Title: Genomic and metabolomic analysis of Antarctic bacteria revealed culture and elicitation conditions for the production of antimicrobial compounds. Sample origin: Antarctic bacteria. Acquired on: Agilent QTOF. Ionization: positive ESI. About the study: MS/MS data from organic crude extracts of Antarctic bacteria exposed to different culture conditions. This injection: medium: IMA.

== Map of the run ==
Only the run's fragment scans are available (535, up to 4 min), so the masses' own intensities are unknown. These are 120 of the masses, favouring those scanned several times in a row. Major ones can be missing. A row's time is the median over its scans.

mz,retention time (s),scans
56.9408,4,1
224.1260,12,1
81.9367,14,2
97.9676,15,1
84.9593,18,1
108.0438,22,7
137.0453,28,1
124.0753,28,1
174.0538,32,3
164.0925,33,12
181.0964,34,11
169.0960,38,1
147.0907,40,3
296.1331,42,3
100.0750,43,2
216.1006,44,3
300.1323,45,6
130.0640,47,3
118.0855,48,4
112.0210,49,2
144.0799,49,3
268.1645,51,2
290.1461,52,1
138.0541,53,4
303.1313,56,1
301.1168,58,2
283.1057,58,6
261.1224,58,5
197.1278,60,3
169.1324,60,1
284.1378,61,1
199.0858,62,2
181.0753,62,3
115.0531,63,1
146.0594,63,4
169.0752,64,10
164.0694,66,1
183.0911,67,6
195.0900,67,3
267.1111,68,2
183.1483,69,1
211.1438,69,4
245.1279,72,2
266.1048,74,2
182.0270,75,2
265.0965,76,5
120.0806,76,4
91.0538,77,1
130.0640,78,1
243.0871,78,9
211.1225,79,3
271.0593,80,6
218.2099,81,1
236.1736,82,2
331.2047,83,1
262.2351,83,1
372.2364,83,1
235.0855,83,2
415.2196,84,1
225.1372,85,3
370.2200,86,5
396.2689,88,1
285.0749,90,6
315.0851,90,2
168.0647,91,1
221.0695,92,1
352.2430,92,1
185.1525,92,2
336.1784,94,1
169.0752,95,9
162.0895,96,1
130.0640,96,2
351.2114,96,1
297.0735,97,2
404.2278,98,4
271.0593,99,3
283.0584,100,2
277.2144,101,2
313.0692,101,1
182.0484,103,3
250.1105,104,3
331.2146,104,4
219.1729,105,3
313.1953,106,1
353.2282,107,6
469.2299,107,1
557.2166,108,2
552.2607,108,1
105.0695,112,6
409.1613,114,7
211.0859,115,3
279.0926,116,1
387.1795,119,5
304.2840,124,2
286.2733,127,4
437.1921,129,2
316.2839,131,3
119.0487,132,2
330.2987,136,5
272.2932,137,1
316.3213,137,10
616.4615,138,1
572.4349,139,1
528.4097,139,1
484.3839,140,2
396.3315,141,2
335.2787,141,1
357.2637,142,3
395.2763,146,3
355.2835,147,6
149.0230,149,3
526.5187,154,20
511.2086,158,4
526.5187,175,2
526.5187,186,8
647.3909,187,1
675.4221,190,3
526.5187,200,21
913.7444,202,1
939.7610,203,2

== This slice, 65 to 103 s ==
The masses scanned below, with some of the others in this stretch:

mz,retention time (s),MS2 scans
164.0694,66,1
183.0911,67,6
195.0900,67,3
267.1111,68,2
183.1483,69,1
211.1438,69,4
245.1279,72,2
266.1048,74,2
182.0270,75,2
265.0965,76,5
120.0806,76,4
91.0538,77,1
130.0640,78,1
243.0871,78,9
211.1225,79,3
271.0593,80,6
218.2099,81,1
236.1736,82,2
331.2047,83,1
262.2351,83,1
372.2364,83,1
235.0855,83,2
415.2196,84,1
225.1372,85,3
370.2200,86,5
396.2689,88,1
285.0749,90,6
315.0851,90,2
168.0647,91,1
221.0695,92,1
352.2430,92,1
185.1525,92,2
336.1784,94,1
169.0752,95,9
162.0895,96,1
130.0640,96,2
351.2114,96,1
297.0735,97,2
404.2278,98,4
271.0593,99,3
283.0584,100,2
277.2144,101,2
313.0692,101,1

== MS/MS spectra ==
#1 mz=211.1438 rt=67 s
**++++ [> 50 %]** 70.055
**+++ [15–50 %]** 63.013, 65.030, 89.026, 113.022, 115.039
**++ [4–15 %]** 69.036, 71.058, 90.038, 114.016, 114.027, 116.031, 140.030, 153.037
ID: Best ion formula, uncertain: C11H19N2O2+. This scan alone may not settle the call. Some main peaks are unassigned, so the spectrum may be mixed.

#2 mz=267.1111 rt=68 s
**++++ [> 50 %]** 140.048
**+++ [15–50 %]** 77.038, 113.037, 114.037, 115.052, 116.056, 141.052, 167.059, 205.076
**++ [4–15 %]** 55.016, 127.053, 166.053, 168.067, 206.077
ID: Best ion formula, uncertain: C16H15N2O2+. Another ion of the same compound would help confirm this. Estimated probability 0.74.
Assigned peaks:
- 77.038 = C6H5+
- 113.037 = C9H5+
- 127.053 = C10H7+
- 140.048 = C10H6N+
- 167.059 = C11H7N2+
- 205.076 = C14H9N2+ loss of C2H6O2

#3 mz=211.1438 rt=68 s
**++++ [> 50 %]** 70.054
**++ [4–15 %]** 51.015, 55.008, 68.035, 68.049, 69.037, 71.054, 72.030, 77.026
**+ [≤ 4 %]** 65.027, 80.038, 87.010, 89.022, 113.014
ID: Best ion formula, uncertain: C11H19N2O2+. This scan alone may not settle the call. Estimated probability 0.75.
Assigned peaks:
- 68.049 = C4H6N+

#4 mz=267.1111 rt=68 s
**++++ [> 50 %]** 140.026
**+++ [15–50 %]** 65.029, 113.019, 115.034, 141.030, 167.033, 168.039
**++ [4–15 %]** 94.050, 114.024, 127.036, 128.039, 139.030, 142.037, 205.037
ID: Tentatively cyclo(L-Phe-D-Pro), O=C1NC(Cc2ccccc2)C(=O)N2CCCC12 or a related isomer (C14H16N2O2, [M+Na]+). Another ion of the same compound would help confirm this. Estimated probability 0.51.

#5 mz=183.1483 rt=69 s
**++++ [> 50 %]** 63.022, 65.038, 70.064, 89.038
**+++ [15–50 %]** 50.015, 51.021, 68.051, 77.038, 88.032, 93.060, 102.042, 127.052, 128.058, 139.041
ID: C10H19N2O+; most likely C10H18N2O as [M+H]+. No structure assigned. This scan alone may not settle the call. Estimated probability 0.75.
Assigned peaks:
- 51.021 = C4H3+
- 63.022 = C5H3+
- 65.038 = C5H5+
- 70.064 = C4H8N+
- 77.038 = C6H5+
- 89.038 = C7H5+

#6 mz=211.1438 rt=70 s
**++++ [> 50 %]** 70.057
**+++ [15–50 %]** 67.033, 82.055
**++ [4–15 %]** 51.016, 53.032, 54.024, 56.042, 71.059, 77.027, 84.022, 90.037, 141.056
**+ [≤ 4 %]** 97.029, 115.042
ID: Best ion formula, uncertain: C11H19N2O2+. This scan alone may not settle the call. Some main peaks are unassigned, so the spectrum may be mixed.

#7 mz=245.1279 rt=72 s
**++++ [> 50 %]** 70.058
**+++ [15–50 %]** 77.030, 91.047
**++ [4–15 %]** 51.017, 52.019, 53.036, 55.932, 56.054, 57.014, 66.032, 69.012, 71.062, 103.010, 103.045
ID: Elutes with scan 4, and the two masses fit one molecule, C14H16N2O2, as [M+Na]+ there and [M+H]+ here. The ion is then C14H17N2O2+.

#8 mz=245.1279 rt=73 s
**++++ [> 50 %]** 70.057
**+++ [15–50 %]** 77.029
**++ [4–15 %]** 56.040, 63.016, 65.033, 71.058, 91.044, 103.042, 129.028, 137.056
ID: Comes out with scan 4, and the two masses fit one molecule, C14H16N2O2, as [M+Na]+ there and [M+H]+ here. So this ion is probably C14H17N2O2+.

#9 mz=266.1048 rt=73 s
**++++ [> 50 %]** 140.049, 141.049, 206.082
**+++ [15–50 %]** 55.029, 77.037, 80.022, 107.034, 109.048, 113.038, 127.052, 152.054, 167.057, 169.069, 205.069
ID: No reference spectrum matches. No confident formula. Neutral losses: C2H4O2 to 206.082. By mass alone: 113.038 C9H5+, 80.022 C3H2N3+, 55.029 C2H3N2+.

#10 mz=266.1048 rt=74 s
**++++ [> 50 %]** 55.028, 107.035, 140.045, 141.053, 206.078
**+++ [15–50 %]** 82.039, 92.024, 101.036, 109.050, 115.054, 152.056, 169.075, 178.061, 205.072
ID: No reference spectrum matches. No confident formula. By mass alone: 55.028 C2H3N2+.

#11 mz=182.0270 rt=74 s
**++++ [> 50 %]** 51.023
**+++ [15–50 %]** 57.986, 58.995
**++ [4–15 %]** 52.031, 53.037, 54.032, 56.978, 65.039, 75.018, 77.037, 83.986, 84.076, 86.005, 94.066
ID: Best ion formula, uncertain: C8H8NO2S+. This scan alone may not settle the call. Estimated probability 0.73.
Assigned peaks:
- 51.023 = C4H3+
- 56.978 = C2HS+
- 58.995 = C2H3S+
- 65.039 = C5H5+
- 77.037 = C6H5+
- 86.005 = C3H4NS+ loss of C5H4O2
- 94.066 = C6H8N+ loss of C2O2S

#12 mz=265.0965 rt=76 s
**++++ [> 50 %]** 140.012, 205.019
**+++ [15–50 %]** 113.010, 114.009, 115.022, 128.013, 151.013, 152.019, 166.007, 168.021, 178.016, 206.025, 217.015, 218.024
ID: The ion is C16H13N2O2+. This scan alone may not settle the call. Some main peaks are unassigned, so the spectrum may be mixed.

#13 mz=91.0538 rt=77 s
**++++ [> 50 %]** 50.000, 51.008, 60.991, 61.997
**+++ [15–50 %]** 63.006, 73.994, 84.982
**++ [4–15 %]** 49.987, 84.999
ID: Best ion formula, uncertain: C7H7+. This scan alone may not settle the call. Some main peaks are unassigned, so the spectrum may be mixed.

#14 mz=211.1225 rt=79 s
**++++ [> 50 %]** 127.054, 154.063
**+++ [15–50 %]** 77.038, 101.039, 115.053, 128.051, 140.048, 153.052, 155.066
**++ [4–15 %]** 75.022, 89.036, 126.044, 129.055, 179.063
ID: Best ion formula, uncertain: C14H15N2+. This scan alone may not settle the call. Estimated probability 0.84.
Assigned peaks:
- 77.038 = C6H5+
- 101.039 = C8H5+
- 115.053 = C9H7+ loss of C5H8N2
- 127.054 = C10H7+ loss of C4H8N2
- 140.048 = C10H6N+ loss of C4H9N

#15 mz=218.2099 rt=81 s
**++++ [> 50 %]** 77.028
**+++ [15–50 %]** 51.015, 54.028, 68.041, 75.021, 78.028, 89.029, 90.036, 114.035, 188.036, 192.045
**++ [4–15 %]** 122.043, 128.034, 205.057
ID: Best ion formula, uncertain: C12H28NO2+. This scan alone may not settle the call. Some main peaks are unassigned, so the spectrum may be mixed.

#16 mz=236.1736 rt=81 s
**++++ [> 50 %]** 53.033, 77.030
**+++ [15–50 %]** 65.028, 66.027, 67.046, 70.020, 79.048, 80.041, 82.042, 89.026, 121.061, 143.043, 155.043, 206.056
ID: Best ion formula, uncertain: C13H22N3O+. This scan alone may not settle the call. Some main peaks are unassigned, so the spectrum may be mixed.

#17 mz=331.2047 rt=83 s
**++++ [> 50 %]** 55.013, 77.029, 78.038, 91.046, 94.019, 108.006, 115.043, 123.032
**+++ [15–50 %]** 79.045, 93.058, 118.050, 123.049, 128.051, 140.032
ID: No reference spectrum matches. No confident formula.

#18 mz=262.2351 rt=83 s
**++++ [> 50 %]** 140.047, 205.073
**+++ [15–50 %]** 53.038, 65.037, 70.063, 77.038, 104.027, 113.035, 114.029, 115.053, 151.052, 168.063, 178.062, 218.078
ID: Best ion formula, uncertain: C14H32NO3+. This scan alone may not settle the call. Some main peaks are unassigned, so the spectrum may be mixed.

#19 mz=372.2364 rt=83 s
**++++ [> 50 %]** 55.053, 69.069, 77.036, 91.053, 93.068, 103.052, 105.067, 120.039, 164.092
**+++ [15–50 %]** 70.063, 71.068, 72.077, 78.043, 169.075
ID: Best ion formula, uncertain: C19H34NO6+. Some main peaks are unassigned, so the spectrum may be mixed.

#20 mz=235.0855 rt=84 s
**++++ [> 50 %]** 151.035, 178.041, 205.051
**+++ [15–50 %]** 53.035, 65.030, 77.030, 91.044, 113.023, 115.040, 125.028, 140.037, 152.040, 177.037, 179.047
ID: Best ion formula, uncertain: C15H11N2O+. This scan alone may not settle the call. Some main peaks are unassigned, so the spectrum may be mixed.

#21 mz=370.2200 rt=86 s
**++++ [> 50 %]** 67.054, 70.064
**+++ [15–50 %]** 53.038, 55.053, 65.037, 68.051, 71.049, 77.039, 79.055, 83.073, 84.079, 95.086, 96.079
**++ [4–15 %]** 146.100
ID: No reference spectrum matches. No confident formula. By mass alone: 95.086 C7H11+, 84.079 C5H10N+, 79.055 C6H7+, 77.039 C6H5+, 70.064 C4H8N+, 68.051 C4H6N+, 67.054 C5H7+, 55.053 C4H7+.

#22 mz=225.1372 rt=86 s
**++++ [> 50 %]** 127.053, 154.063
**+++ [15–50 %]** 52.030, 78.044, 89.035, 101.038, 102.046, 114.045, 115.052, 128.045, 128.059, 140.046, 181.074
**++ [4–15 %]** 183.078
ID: C15H17N2+; most likely C15H16N2 as [M+H]+. No structure assigned. This scan alone may not settle the call. Estimated probability 0.79.
Candidates for C15H16N2 [M+H]+, with the chance of each:
- 1-butyl-9H-pyrido[3,4-b]indole, CCCCc1nccc2c1[nH]c1ccccc12 0.21
- 1-(2-methylpropyl)-9H-pyrido[3,4-b]indole, CC(C)Cc1nccc2c1[nH]c1ccccc12 0.15
- not listed 0.64
Assigned peaks:
- 101.038 = C8H5+
- 115.052 = C9H7+
- 127.053 = C10H7+ loss of C5H10N2
- 154.063 = C11H8N+ loss of C4H9N
- 181.074 = C12H9N2+ loss of C3H8

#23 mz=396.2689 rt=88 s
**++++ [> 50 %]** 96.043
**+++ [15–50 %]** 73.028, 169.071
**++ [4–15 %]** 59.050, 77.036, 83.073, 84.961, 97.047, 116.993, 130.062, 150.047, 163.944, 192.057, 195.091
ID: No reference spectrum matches. No confident formula. By mass alone: 73.028 C3H5O2+, 59.050 C3H7O+.

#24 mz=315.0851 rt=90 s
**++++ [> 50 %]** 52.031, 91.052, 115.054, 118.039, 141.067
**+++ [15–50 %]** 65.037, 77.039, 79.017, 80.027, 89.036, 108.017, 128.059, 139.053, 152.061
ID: C17H15O6+; most likely C17H14O6 as [M+H]+. No structure assigned. Some main peaks are unassigned, so the spectrum may be mixed.

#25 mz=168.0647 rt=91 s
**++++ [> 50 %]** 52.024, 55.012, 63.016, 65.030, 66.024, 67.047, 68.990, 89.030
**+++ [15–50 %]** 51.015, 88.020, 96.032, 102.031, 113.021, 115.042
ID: Best ion formula, uncertain: C8H10NO3+. This scan alone may not settle the call. Some main peaks are unassigned, so the spectrum may be mixed.

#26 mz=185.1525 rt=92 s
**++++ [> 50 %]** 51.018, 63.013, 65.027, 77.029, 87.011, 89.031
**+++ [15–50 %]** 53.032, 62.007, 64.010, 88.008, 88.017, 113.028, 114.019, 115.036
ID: Best ion formula, uncertain: C11H21O2+. Some main peaks are unassigned, so the spectrum may be mixed.

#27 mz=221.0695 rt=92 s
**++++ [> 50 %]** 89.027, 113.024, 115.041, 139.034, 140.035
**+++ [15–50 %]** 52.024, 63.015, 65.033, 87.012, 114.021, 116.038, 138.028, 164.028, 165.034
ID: The ion is C14H9N2O+. This scan alone may not settle the call. Some main peaks are unassigned, so the spectrum may be mixed.

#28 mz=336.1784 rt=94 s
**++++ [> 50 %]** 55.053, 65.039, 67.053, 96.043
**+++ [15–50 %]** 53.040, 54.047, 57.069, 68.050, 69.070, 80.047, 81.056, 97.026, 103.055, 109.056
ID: Best ion formula, uncertain: C18H26NO5+. Estimated probability 0.59.
Candidates for C18H25NO5 [M+H]+, with the chance of each:
- Neotriangularine, CC=C(C)C(=O)OC1CCN2CC=C(COC(=O)C(=CC)CO)C12 0.20
- CC(C)COC(=O)C1C2C=CC3(CN(CC4CCCO4)C(=O)C13)O2 0.03
- not listed 0.77
Assigned peaks:
- 55.053 = C4H7+
- 57.069 = C4H9+
- 65.039 = C5H5+
- 67.053 = C5H7+
- 68.050 = C4H6N+
- 69.070 = C5H9+
- 96.043 = C5H6NO+
- 103.055 = C8H7+

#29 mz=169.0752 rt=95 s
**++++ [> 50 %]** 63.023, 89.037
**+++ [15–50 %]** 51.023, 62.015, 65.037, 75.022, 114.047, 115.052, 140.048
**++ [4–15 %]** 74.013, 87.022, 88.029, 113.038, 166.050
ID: Tentatively Norharman, c1ccc2c(c1)[nH]c1cnccc12 (C11H8N2, [M+H]+). Estimated probability 0.52.
Candidates for C11H8N2 [M+H]+, with the chance of each:
- Norharman, c1ccc2c(c1)[nH]c1cnccc12 0.52
- C1=Cc2c[nH]c3cccc(c23)C=N1 0.04
- not listed 0.44
Assigned peaks:
- 51.023 = C4H3+
- 63.023 = C5H3+
- 65.037 = C5H5+
- 89.037 = C7H5+ loss of C4H4N2
- 113.038 = C9H5+ loss of C2H4N2
- 140.048 = C10H6N+ loss of CH3N

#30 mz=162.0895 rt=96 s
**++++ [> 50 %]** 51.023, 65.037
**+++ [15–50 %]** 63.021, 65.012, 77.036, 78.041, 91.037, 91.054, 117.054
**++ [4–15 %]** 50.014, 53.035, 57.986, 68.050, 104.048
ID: The ion is C10H12NO+. This scan alone may not settle the call. Some main peaks are unassigned, so the spectrum may be mixed.

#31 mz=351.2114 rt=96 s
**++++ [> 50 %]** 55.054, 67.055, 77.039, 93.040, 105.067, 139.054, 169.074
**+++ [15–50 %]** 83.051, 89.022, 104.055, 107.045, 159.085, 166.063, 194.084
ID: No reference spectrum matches. Candidate ion formulas, none certain: C15H31N2O7+, score 0.14. By mass alone: 89.022 C3H5O3+, 77.039 C6H5+, 67.055 C5H7+, 55.054 C4H7+.

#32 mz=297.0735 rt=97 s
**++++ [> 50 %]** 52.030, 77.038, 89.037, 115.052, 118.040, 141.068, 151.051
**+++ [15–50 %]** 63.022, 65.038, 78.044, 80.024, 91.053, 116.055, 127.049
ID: Best ion formula, uncertain: C17H13O5+. This scan alone may not settle the call. Estimated probability 0.81.
Candidates for C17H12O5 [M+H]+, with the chance of each:
- 2-[(3-benzoyl-1-benzofuran-5-yl)oxy]acetic acid, O=C(O)COc1ccc2occ(C(=O)c3ccccc3)c2c1 0.10
- not listed 0.90
Assigned peaks:
- 63.022 = C5H3+
- 65.038 = C5H5+
- 77.038 = C6H5+
- 89.037 = C7H5+
- 91.053 = C7H7+
- 115.052 = C9H7+
- 141.068 = C11H9+

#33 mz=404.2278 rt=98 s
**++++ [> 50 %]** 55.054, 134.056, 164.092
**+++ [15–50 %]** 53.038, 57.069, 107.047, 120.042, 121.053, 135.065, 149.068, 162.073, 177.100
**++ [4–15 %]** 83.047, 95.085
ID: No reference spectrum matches. No confident formula. By mass alone: 57.069 C4H9+, 55.054 C4H7+.

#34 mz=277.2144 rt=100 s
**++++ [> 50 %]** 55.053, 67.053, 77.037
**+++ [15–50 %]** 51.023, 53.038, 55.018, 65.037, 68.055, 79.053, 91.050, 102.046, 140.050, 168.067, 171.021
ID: C18H29O2+; most likely C18H28O2 as [M+H]+. No structure assigned. Estimated probability 0.87.
Assigned peaks:
- 51.023 = C4H3+
- 53.038 = C4H5+
- 55.018 = C3H3O+
- 55.053 = C4H7+
- 65.037 = C5H5+
- 67.053 = C5H7+
- 77.037 = C6H5+
- 79.053 = C6H7+

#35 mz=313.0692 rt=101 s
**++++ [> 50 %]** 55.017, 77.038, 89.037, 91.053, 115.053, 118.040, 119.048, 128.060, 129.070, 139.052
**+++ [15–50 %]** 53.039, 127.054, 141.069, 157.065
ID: Best ion formula, uncertain: C17H13O6+. Estimated probability 0.57.
Assigned peaks:
- 53.039 = C4H5+
- 55.017 = C3H3O+
- 77.038 = C6H5+
- 89.037 = C7H5+
- 91.053 = C7H7+
- 115.053 = C9H7+
- 119.048 = C8H7O+
- 127.054 = C10H7+
- 129.070 = C10H9+
- 141.069 = C11H9+
- 157.065 = C11H9O+

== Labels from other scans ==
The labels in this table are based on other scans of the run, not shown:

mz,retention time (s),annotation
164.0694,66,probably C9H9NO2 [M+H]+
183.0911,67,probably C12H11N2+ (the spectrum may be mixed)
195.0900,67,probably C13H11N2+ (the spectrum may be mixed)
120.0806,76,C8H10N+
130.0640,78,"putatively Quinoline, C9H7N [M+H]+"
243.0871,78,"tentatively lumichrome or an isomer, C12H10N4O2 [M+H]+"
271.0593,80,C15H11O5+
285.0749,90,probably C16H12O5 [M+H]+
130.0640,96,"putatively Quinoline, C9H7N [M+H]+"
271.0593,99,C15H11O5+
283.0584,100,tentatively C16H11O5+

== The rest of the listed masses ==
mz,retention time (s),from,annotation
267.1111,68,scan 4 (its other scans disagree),"tentatively cyclo(L-Phe-D-Pro) or an isomer, C14H16N2O2 [M+Na]+"
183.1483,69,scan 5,probably C10H18N2O [M+H]+
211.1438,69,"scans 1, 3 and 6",tentatively C11H19N2O2+ (the spectrum may be mixed)
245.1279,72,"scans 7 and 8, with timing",probably [M+H]+ of the molecule that gives 267.1111 (tentatively cyclo(L-Phe-D-Pro) or an isomer)
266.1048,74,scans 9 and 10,unknown
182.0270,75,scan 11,tentatively C8H8NO2S+
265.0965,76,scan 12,probably C16H13N2O2+ (the spectrum may be mixed)
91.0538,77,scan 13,tentatively C7H7+ (the spectrum may be mixed)
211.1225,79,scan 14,tentatively C14H15N2+
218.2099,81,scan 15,tentatively C12H28NO2+ (the spectrum may be mixed)
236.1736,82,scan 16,tentatively C13H22N3O+ (the spectrum may be mixed)
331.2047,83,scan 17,unknown
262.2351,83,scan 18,tentatively C14H32NO3+ (the spectrum may be mixed)
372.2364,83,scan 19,tentatively C19H34NO6+ (the spectrum may be mixed)
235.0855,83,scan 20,tentatively C15H11N2O+ (the spectrum may be mixed)
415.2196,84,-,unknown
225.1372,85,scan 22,probably C15H16N2 [M+H]+
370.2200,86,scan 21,unknown
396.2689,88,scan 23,unknown
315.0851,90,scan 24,probably C17H14O6 [M+H]+ (the spectrum may be mixed)
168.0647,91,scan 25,tentatively C8H10NO3+ (the spectrum may be mixed)
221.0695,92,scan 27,probably C14H9N2O+ (the spectrum may be mixed)
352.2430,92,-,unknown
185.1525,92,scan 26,tentatively C11H21O2+ (the spectrum may be mixed)
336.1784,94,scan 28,tentatively C18H26NO5+
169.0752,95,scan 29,"tentatively Norharman, C11H8N2 [M+H]+"
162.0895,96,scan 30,probably C10H12NO+ (the spectrum may be mixed)
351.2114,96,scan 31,unknown
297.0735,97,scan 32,tentatively C17H13O5+
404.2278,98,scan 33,unknown
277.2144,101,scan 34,probably C18H28O2 [M+H]+
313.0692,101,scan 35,tentatively C17H13O6+

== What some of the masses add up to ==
- At 68 s, 2 masses probably come from one molecule, tentatively cyclo(L-Phe-D-Pro) or an isomer (C14H16N2O2): 267.1111 [M+Na]+ and 245.1279 [M+H]+.